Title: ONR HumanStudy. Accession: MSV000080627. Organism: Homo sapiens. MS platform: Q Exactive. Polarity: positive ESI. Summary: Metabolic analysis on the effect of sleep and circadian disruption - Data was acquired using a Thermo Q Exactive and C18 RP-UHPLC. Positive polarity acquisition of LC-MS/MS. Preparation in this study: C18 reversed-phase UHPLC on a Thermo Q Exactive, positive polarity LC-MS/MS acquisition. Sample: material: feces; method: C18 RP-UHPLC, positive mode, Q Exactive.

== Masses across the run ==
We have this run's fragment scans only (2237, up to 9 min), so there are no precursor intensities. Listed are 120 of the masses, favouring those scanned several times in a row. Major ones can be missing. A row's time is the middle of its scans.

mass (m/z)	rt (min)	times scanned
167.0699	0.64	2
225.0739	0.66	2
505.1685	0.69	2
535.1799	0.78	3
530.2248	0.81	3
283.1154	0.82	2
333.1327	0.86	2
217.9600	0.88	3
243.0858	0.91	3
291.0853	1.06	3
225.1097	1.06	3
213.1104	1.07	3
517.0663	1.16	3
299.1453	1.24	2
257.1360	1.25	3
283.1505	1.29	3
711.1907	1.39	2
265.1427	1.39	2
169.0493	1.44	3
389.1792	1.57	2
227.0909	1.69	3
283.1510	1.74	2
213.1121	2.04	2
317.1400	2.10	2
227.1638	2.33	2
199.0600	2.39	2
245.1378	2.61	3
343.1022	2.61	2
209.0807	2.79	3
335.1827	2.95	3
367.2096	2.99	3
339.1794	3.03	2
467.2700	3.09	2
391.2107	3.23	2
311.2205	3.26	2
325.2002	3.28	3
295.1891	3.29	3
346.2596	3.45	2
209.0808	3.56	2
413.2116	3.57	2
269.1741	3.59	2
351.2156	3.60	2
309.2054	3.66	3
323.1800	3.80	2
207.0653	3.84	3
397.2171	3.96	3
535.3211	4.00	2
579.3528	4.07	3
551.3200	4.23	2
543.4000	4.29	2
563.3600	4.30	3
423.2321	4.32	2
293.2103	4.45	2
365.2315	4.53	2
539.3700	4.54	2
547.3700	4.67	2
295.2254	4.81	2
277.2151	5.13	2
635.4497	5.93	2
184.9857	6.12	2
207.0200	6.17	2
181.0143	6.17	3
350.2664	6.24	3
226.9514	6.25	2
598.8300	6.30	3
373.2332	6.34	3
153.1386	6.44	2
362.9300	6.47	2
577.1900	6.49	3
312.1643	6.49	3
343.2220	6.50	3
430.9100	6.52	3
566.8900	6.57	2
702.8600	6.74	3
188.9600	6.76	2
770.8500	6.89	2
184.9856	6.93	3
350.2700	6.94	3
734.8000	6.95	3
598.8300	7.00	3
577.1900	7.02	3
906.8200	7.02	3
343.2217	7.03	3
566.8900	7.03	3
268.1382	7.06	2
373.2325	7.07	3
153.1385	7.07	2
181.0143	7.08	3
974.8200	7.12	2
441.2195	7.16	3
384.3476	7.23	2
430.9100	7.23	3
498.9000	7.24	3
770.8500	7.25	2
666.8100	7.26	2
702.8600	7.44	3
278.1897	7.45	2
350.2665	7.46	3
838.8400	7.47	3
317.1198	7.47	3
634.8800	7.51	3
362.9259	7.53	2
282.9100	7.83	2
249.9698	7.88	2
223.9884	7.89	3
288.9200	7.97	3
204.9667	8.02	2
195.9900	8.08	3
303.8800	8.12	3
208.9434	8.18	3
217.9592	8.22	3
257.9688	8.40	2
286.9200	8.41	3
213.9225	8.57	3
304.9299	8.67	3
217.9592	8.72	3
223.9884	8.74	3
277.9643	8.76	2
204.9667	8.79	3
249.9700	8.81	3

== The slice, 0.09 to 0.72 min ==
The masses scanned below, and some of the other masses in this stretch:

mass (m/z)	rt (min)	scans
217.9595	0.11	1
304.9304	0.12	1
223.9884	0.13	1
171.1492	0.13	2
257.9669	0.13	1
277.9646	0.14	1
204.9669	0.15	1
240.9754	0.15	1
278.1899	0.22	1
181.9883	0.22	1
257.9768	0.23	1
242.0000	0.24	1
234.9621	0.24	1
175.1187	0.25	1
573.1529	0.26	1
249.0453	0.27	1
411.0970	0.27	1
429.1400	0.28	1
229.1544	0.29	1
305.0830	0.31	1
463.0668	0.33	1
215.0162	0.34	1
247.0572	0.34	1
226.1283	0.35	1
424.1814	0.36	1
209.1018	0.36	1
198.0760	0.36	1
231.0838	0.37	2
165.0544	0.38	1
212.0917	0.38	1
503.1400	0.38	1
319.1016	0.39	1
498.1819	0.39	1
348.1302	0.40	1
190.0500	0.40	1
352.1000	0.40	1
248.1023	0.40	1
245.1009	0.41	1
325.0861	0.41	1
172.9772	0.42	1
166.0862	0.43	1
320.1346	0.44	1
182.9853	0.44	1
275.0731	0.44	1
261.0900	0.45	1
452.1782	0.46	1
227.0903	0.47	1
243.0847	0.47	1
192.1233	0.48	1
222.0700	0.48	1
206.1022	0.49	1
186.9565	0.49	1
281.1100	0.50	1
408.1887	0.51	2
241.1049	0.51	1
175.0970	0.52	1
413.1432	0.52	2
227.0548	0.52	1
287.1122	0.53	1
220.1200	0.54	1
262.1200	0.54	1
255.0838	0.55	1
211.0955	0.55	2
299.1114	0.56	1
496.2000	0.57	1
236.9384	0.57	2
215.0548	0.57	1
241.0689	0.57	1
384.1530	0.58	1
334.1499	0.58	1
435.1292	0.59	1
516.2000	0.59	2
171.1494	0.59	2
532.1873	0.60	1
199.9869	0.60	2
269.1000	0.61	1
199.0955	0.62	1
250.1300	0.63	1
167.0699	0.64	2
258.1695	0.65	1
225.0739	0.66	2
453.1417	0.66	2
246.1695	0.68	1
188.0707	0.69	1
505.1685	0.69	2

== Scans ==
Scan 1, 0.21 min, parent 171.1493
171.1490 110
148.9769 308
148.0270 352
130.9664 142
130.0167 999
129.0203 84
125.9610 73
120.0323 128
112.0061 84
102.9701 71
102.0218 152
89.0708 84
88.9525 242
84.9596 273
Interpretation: Ion formula C9H19N2O+; adduct and structure open. This scan alone may not settle the call. Some main peaks are unassigned, so the spectrum may be mixed.

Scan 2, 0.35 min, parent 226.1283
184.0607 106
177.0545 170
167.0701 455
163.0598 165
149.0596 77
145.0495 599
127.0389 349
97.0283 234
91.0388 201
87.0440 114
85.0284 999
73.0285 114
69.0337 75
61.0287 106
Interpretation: Tentatively Eleutheroside C, CCOC1OC(CO)C(O)C(O)C1O or a related isomer (C8H16O6, [M+NH4]+).
Assigned peaks:
  61.0287 C2H5O2+
  69.0337 C4H5O+
  73.0285 C3H5O2+
  85.0284 C4H5O2+
  87.0440 C4H7O2+
  91.0388 C3H7O3+
  97.0283 C5H5O2+
  127.0389 C6H7O3+
  145.0495 C6H9O4+
  163.0598 C6H11O5+

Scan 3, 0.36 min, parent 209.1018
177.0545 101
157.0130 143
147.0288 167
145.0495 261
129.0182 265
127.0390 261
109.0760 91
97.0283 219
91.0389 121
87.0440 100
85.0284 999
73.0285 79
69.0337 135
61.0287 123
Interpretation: Comes out with scan 2, and together they fit one molecule, C8H16O6, as [M+NH4]+ there and [M+H]+ here. So this ion is probably C8H17O6+.
Ranked candidates for C8H16O6 [M+H]+:
  Eleutheroside C, CCOC1OC(CO)C(O)C(O)C1O, p=0.31
  5-ethoxy-2-(hydroxymethyl)oxane-3,4,5-triol, CCOC1(O)COC(CO)C(O)C1O, p=0.07
  COCC1(OC)OC(CO)C(O)C1O, p=0.04
  not listed, p=0.58
Assigned peaks:
  61.0287 C2H5O2+
  69.0337 C4H5O+
  73.0285 C3H5O2+
  85.0284 C4H5O2+
  87.0440 C4H7O2+
  91.0389 C3H7O3+
  97.0283 C5H5O2+
  127.0390 C6H7O3+
  129.0182 C5H5O4+
  145.0495 C6H9O4+
  147.0288 C5H7O5+

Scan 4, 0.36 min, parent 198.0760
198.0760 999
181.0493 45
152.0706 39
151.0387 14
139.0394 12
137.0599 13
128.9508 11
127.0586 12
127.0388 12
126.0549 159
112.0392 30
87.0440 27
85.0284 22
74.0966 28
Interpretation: Ion formula C9H12NO4+; adduct and structure open.
Assigned peaks:
  85.0284 C4H5O2+
  87.0440 C4H7O2+
  112.0392 C5H6NO2+
  126.0549 C6H8NO2+
  127.0388 C6H7O3+
  137.0599 C8H9O2+
  139.0394 C7H7O3+
  151.0387 C8H7O3+
  152.0706 C8H10NO2+
  181.0493 C9H9O4+
  198.0760 C9H12NO4+ (precursor)

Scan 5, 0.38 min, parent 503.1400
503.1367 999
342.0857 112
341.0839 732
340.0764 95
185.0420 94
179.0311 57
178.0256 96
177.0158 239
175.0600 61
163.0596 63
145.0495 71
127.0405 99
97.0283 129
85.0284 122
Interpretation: Ion C19H28NaO14+, likely [M+Na]+ of C19H28O14; structure open. Likely class: Organooxygen compounds.
Ranked candidates for C19H28O14 [M+Na]+:
  COc1cc(O)cc(OC2OC(CO)C(O)C(O)C2O)c1OC1OC(CO)C(O)C(O)C1O (in silico), p=0.11
  COc1c(OC2OC(CO)C(O)C(O)C2O)ccc(OC2OC(CO)C(O)C(O)C2O)c1O (in silico), p=0.04
  COc1cc(OC2OC(CO)C(O)C(O)C2O)cc(O)c1OC1OC(CO)C(O)C(O)C1O (in silico), p=0.04
  not listed, p=0.81
Assigned peaks:
  85.0284 C4H5O2+
  97.0283 C5H5O2+
  127.0405 C6H7O3+
  145.0495 C6H9O4+
  163.0596 C6H11O5+
  175.0600 C7H11O5+
  177.0158 C7H6NaO4+
  179.0311 C7H8NaO4+
  185.0420 C6H10NaO5+
  341.0839 C13H18NaO9+
  503.1367 C19H28NaO14+ (precursor)

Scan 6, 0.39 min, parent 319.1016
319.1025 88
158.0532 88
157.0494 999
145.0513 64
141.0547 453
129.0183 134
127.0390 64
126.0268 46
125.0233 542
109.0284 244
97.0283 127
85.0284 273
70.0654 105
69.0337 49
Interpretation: Mass differences fit C6H10O5 to 157.0494. By mass alone: 85.0284 C4H5O2+, 70.0654 C4H8N+.

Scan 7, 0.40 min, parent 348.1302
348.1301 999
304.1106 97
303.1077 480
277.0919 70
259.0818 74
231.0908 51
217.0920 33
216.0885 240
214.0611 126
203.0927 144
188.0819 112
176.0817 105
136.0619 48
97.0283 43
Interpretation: Kinetin Riboside, OCC1OC(n2cnc3c(NCc4ccco4)ncnc32)C(O)C1O or a close isomer (C15H17N5O5, [M+H]+).
Ranked candidates for C15H17N5O5 [M+H]+:
  Kinetin Riboside, OCC1OC(n2cnc3c(NCc4ccco4)ncnc32)C(O)C1O, p=0.48
  CC#Cc1nc(N)c2c(C(N)=O)cn(C3OC(CO)C(O)C3O)c2n1, p=0.06
  not listed, p=0.46
Assigned peaks:
  97.0283 C5H5O2+
  176.0817 C9H10N3O+
  188.0819 C10H10N3O+
  214.0611 C11H8N3O2+
  216.0885 C10H10N5O+
  259.0818 C12H11N4O3+
  277.0919 C12H13N4O4+
  303.1077 C14H15N4O4+
  348.1301 C15H18N5O5+ (precursor)

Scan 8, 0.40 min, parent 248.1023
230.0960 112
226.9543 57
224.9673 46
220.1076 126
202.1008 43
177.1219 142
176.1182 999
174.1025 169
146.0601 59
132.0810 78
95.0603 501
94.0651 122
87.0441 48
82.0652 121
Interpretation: Ion formula C12H14N3O3+; adduct and structure open.
Assigned peaks:
  82.0652 C5H8N+
  87.0441 C4H7O2+
  94.0651 C6H8N+
  95.0603 C5H7N2+
  132.0810 C9H10N+
  146.0601 C9H8NO+
  174.1025 C10H12N3+
  176.1182 C10H14N3+
  220.1076 C11H14N3O2+

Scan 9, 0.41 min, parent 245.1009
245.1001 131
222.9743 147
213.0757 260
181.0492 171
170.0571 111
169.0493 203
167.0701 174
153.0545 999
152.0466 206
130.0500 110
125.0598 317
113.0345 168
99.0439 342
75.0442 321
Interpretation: Ion C11H17O6+, likely [M+H]+ of C11H16O6; structure open.
Assigned peaks:
  75.0442 C3H7O2+
  99.0439 C5H7O2+
  125.0598 C7H9O2+
  153.0545 C8H9O3+
  167.0701 C9H11O3+
  169.0493 C8H9O4+
  181.0492 C9H9O4+
  213.0757 C10H13O5+
  245.1001 C11H17O6+ (precursor)

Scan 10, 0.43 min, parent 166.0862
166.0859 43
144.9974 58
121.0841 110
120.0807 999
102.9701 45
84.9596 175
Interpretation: Best structure, with high confidence: Phenylalanine, NC(Cc1ccccc1)C(=O)O (C9H11NO2, [M+H]+).
Ranked candidates for C9H11NO2 [M+H]+:
  Phenylalanine, NC(Cc1ccccc1)C(=O)O, p=0.90
  not listed, p=0.10
Assigned peaks:
  120.0807 C8H10N+ phenylalanine immonium
  166.0859 C9H12NO2+ (precursor)

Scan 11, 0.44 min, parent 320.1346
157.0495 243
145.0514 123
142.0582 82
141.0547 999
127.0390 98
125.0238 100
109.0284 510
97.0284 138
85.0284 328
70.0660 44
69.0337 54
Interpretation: Ion C13H22NO8+, likely [M+NH4]+ of C13H18O8; structure open. Likely class: Organooxygen compounds.
Ranked candidates for C13H18O8 [M+NH4]+:
  Methoxybenzenediol + O-Hex, COc1cc(O)ccc1OC1OC(CO)C(O)C(O)C1O, p=0.26
  COc1cc(O)cc(OC2OC(CO)C(O)C(O)C2O)c1, p=0.13
  Tachioside, COc1cc(OC2OC(CO)C(O)C(O)C2O)ccc1O, p=0.12
  COc1ccc(O)c(OC2OC(CO)C(O)C(O)C2O)c1, p=0.07
  COc1c(O)cccc1OC1OC(CO)C(O)C(O)C1O, p=0.06
  not listed, p=0.36
Assigned peaks:
  69.0337 C4H5O+
  85.0284 C4H5O2+
  97.0284 C5H5O2+
  109.0284 C6H5O2+
  125.0238 C6H5O3+
  127.0390 C6H7O3+
  141.0547 C7H9O3+
  157.0495 C7H9O4+

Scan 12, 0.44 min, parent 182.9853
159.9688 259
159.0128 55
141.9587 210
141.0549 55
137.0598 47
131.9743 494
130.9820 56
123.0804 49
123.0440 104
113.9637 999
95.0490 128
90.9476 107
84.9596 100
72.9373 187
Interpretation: Reads as inorganic or metal-containing ion.

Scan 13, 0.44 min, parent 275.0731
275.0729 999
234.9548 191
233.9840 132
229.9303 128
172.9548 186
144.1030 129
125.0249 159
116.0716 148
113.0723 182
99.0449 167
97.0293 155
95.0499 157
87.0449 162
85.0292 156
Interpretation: By mass alone: 144.1030 C7H14NO2+, 116.0716 C5H10NO2+, 113.0723 C5H9N2O+, 87.0449 C4H7O2+, 85.0292 C4H5O2+.

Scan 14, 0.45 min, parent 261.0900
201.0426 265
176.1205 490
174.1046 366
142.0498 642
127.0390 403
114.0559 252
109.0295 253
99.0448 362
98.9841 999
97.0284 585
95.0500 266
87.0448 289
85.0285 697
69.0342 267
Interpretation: By mass alone: 142.0498 C6H8NO3+, 114.0559 C5H8NO2+, 87.0448 C4H7O2+, 85.0285 C4H5O2+.

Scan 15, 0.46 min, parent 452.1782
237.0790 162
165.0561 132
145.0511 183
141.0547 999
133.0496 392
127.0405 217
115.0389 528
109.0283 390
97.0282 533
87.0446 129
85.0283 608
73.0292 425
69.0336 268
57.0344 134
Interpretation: Ion C18H30NO12+, likely [M+NH4]+ of C18H26O12; structure open.
Assigned peaks:
  57.0344 C3H5O+
  69.0336 C4H5O+
  73.0292 C3H5O2+
  85.0283 C4H5O2+
  87.0446 C4H7O2+
  97.0282 C5H5O2+
  109.0283 C6H5O2+
  115.0389 C5H7O3+
  127.0405 C6H7O3+
  133.0496 C5H9O4+
  141.0547 C7H9O3+
  165.0561 C9H9O3+

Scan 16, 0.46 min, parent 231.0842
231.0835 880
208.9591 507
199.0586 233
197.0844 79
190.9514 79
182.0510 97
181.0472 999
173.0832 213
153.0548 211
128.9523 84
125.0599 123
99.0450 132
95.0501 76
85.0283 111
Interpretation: Appears at about the same time as scan 2, and the two masses fit one molecule, C8H16O6, as [M+NH4]+ there and [M+Na]+ here. Going by this scan only: Mass differences fit CH4O to 199.0586.

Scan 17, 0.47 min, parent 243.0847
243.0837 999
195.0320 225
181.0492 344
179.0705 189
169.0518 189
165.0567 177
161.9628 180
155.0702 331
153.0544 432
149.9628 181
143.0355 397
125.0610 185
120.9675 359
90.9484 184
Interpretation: Tentative composition C9H16NaO6+. This ion alone may not settle the call.

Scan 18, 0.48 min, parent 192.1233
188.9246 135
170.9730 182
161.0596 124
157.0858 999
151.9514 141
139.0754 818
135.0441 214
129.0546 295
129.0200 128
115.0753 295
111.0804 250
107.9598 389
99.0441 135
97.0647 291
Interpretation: Ion C8H18NO4+, likely [M+NH4]+ of C8H14O4; structure open.
Assigned peaks:
  97.0647 C6H9O+
  99.0441 C5H7O2+
  111.0804 C7H11O+
  115.0753 C6H11O2+
  129.0546 C6H9O3+
  139.0754 C8H11O2+
  157.0858 C8H13O3+

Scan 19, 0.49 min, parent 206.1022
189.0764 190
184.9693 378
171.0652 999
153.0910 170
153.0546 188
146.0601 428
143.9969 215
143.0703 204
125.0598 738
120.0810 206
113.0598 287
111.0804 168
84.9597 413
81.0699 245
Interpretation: Ion C8H16NO5+, likely [M+NH4]+ of C8H12O5; structure open.
Assigned peaks:
  81.0699 C6H9+
  111.0804 C7H11O+
  113.0598 C6H9O2+
  125.0598 C7H9O2+
  143.0703 C7H11O3+
  153.0546 C8H9O3+
  171.0652 C8H11O4+
  189.0764 C8H13O5+

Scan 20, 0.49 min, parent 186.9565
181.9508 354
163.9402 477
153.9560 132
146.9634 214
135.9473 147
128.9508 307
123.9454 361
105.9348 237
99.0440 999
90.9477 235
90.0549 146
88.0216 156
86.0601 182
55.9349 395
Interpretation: Probably not a sample metabolite as such: iron adduct ion, FeC4H5NO4+.

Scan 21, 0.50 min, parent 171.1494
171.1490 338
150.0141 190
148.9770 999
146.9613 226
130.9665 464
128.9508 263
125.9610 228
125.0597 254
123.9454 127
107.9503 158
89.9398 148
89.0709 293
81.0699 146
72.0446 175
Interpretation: Tentative composition C9H19N2O+. Some main peaks are unassigned, so the spectrum may be mixed.

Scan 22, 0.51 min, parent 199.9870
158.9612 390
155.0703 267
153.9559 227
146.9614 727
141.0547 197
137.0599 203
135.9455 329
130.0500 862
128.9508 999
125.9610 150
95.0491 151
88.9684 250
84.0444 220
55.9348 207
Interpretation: Reads as inorganic or metal-containing ion.

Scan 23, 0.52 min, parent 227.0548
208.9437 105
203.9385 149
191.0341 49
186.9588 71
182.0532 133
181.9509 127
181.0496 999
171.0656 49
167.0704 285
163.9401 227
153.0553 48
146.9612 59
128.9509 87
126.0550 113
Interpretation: Ion C10H11O6+, likely [M+H]+ of C10H10O6; structure open.
Assigned peaks:
  153.0553 C8H9O3+
  171.0656 C8H11O4+
  181.0496 C9H9O4+
  191.0341 C10H7O4+

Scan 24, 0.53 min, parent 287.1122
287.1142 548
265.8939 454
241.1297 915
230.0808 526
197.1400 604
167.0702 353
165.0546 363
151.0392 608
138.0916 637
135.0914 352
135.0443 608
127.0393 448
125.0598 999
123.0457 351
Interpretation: Mass differences fit C6H10O5 to 125.0598.

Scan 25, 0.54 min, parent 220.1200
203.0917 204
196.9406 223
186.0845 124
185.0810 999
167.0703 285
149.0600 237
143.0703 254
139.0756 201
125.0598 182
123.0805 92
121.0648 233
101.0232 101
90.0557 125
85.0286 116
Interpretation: Ion C9H18NO5+, likely [M+NH4]+ of C9H14O5; structure open.
Assigned peaks:
  85.0286 C4H5O2+
  101.0232 C4H5O3+
  121.0648 C8H9O+
  125.0598 C7H9O2+
  139.0756 C8H11O2+
  143.0703 C7H11O3+
  149.0600 C9H9O2+
  167.0703 C9H11O3+
  185.0810 C9H13O4+
  203.0917 C9H15O5+

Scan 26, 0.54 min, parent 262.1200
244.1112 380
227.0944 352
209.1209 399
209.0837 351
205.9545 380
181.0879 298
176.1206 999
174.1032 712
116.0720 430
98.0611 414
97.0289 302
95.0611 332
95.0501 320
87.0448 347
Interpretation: Ion C13H16N3O3+, likely [M+H]+ of C13H15N3O3; structure open. Likely class: Carboxylic acids and derivatives. This scan alone may not settle the call.
Assigned peaks:
  87.0448 C4H7O2+
  95.0501 C6H7O+
  95.0611 C5H7N2+
  97.0289 C5H5O2+
  98.0611 C5H8NO+
  116.0720 C5H10NO2+
  174.1032 C10H12N3+

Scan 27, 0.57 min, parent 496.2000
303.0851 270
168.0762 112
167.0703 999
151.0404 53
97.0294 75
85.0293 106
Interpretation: Ion C20H34NO13+, likely [M+NH4]+ of C20H30O13; structure open.
Assigned peaks:
  85.0293 C4H5O2+
  97.0294 C5H5O2+
  151.0404 C8H7O3+
  167.0703 C9H11O3+

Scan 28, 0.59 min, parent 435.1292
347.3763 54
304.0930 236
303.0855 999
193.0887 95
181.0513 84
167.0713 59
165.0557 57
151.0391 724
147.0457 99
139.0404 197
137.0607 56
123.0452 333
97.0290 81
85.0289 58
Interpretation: Ion C21H23O10+, likely [M+H]+ of C21H22O10; structure open.
Ranked candidates for C21H22O10 [M+H]+:
  OCC1OC2(Cc3c(cc(O)c4c3OC(c3ccc(O)c(O)c3)C(O)C4)O2)C(O)C1O, p=0.10
  Oc1ccc(C2Oc3c(c(O)cc4c3CC3(OCC(O)C(O)C3O)O4)CC2O)cc1O, p=0.08
  not listed, p=0.82
Assigned peaks:
  85.0289 C4H5O2+
  97.0290 C5H5O2+
  123.0452 C7H7O2+
  137.0607 C8H9O2+
  139.0404 C7H7O3+
  151.0391 C8H7O3+
  165.0557 C9H9O3+
  167.0713 C9H11O3+
  181.0513 C9H9O4+
  303.0855 C16H15O6+

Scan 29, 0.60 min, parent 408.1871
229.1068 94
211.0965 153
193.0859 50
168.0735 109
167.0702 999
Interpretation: Tentatively COc1cc(CC(O)CO)cc(OC)c1OC1OC(CO)C(O)C(O)C1O or a related isomer (C17H26O10, [M+NH4]+).
Assigned peaks:
  167.0702 C9H11O3+
  193.0859 C11H13O3+
  211.0965 C11H15O4+
  229.1068 C11H17O5+

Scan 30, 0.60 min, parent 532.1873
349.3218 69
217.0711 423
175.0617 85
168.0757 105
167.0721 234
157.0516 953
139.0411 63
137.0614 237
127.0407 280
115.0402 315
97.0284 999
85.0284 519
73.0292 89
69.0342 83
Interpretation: By mass alone: 85.0284 C4H5O2+, 73.0292 C3H5O2+.

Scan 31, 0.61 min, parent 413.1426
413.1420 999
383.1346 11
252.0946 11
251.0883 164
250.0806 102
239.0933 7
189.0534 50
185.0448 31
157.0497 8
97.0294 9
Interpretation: Appears at about the same time as scan 29, and together they fit one molecule, C17H26O10, as [M+NH4]+ there and [M+Na]+ here. Tentatively COc1cc(CC(O)CO)cc(OC)c1OC1OC(CO)C(O)C(O)C1O or a related isomer (C17H26O10, [M+Na]+).
Assigned peaks:
  97.0294 C5H5O2+
  157.0497 C7H9O4+
  185.0448 C8H9O5+
  239.0933 C12H15O5+
  251.0883 C11H16NaO5+
  383.1346 C16H24NaO9+
  413.1420 C17H26NaO10+ (precursor)

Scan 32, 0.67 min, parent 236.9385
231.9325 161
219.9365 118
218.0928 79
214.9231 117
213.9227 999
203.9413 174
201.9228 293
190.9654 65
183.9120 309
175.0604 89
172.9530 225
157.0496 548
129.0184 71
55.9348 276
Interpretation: Reads as inorganic or metal-containing ion.

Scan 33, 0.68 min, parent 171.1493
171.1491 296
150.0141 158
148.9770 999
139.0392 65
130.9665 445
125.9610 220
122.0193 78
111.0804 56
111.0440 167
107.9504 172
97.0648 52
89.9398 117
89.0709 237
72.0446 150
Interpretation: Tentative composition C9H19N2O+. Some main peaks are unassigned, so the spectrum may be mixed.

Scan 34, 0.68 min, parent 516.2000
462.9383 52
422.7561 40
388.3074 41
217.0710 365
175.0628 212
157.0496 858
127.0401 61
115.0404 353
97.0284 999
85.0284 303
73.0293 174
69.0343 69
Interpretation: By mass alone: 73.0293 C3H5O2+. Tentative formulas, best first: C28H31NNaO7+ 0.21; C30H30NO7+ 0.10.

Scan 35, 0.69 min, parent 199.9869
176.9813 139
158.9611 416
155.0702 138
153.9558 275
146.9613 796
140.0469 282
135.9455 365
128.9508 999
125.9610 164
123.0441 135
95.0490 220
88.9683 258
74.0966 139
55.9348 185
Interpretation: Reads as inorganic or metal-containing ion.

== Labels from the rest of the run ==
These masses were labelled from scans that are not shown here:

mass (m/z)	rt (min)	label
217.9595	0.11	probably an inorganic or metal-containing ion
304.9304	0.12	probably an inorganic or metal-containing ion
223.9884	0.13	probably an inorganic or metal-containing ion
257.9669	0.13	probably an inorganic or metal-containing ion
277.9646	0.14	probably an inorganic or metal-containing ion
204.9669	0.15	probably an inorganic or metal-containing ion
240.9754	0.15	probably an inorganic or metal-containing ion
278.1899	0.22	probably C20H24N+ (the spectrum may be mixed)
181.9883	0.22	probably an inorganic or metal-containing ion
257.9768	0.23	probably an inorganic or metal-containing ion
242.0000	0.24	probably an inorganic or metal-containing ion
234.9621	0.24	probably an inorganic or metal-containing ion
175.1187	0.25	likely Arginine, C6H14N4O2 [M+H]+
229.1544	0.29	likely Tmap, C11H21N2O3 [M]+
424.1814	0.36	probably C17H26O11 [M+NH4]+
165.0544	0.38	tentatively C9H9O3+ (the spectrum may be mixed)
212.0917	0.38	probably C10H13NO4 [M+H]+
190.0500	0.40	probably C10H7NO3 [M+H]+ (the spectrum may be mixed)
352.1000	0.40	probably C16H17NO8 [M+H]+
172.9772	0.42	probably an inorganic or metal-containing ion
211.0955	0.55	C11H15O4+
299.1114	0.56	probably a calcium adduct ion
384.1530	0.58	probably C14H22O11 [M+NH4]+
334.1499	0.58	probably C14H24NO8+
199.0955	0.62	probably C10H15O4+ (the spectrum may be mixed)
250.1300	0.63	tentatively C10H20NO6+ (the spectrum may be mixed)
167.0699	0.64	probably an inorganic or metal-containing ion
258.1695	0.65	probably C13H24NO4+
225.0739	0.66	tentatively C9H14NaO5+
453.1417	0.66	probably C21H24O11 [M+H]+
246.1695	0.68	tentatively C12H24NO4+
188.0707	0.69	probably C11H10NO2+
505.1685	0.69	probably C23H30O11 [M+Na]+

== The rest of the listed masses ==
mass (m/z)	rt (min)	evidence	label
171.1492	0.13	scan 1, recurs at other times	probably C9H19N2O+ (the spectrum may be mixed) (perhaps background, or a peak's tail)
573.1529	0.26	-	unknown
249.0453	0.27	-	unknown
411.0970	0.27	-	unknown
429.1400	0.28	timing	probably [M+Na]+ of the molecule that gives 424.1814 (C17H26O11)
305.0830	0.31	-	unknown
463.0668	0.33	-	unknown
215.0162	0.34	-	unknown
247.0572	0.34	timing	probably [M+K]+ of the molecule that gives 226.1283 (tentatively Eleutheroside C or an isomer)
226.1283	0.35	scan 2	tentatively Eleutheroside C or an isomer, C8H16O6 [M+NH4]+
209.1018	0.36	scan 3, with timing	probably [M+H]+ of the molecule that gives 226.1283 (tentatively Eleutheroside C or an isomer)
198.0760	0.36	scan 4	C9H12NO4+
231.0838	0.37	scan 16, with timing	probably [M+Na]+ of the molecule that gives 226.1283 (tentatively Eleutheroside C or an isomer)
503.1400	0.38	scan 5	probably C19H28O14 [M+Na]+
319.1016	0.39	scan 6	unknown
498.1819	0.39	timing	probably [M+NH4]+ of the molecule that gives 503.1400 (C19H28O14)
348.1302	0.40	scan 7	Kinetin Riboside or an isomer, C15H17N5O5 [M+H]+
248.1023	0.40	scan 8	C12H14N3O3+
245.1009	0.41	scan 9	probably C11H16O6 [M+H]+
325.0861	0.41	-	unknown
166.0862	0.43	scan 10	Phenylalanine, C9H11NO2 [M+H]+
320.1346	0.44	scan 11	probably C13H18O8 [M+NH4]+
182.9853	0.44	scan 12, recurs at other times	probably an inorganic or metal-containing ion (perhaps background, or a peak's tail)
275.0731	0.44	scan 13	unknown
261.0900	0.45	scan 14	unknown
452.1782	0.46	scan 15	probably C18H26O12 [M+NH4]+
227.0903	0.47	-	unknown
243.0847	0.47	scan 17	tentatively C9H16NaO6+
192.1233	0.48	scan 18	probably C8H14O4 [M+NH4]+
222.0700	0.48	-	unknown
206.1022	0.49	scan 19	probably C8H12O5 [M+NH4]+
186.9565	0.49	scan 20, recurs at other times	probably an iron adduct ion (perhaps background, or a peak's tail)
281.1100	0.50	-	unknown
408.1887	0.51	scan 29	tentatively COc1cc(CC(O)CO)cc(OC)c1OC1OC(CO)C(O)C(O)C1O or an isomer, C17H26O10 [M+NH4]+
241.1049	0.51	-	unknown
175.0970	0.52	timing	probably [M+H]+ of the molecule that gives 192.1233 (C8H14O4)
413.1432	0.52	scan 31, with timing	probably [M+Na]+ of the molecule that gives 408.1887 (tentatively COc1cc(CC(O)CO)cc(OC)c1OC1OC(CO)C(O)C(O)C1O or an isomer)
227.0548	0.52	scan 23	probably C10H10O6 [M+H]+
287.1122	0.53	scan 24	unknown
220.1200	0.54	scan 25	probably C9H14O5 [M+NH4]+
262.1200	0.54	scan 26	probably C13H15N3O3 [M+H]+
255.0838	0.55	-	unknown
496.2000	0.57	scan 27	probably C20H30O13 [M+NH4]+
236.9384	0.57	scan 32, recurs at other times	probably an inorganic or metal-containing ion (perhaps background, or a peak's tail)
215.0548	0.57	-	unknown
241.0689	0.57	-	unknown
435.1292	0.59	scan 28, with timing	probably C21H22O10 [M+H]+, though it may just be [M+2Na-H]+ of the molecule that gives 408.1887 (tentatively COc1cc(CC(O)CO)cc(OC)c1OC1OC(CO)C(O)C(O)C1O or an isomer)
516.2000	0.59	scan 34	unknown
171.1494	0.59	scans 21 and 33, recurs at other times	tentatively C9H19N2O+ (the spectrum may be mixed) (perhaps background, or a peak's tail)
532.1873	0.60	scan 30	unknown
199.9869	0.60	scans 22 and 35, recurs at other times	probably an inorganic or metal-containing ion (perhaps background, or a peak's tail)
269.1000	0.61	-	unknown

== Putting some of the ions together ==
- At 0.35 min, 4 masses probably come from one molecule, tentatively Eleutheroside C or an isomer (C8H16O6): 226.1283 [M+NH4]+, 209.1018 [M+H]+, 231.0838 [M+Na]+ and 247.0572 [M+K]+.
- At 0.36 min, 2 masses probably come from one molecule, C17H26O11: 424.1814 [M+NH4]+ and 429.1400 [M+Na]+.
- At 0.38 min, 2 masses probably come from one molecule, C19H28O14: 503.1400 [M+Na]+ and 498.1819 [M+NH4]+.
- At 0.48 min, 2 masses probably come from one molecule, C8H14O4: 192.1233 [M+NH4]+ and 175.0970 [M+H]+.
- At 0.51 min, 2 masses probably come from one molecule, tentatively COc1cc(CC(O)CO)cc(OC)c1OC1OC(CO)C(O)C(O)C1O or an isomer (C17H26O10): 408.1887 [M+NH4]+ and 413.1432 [M+Na]+.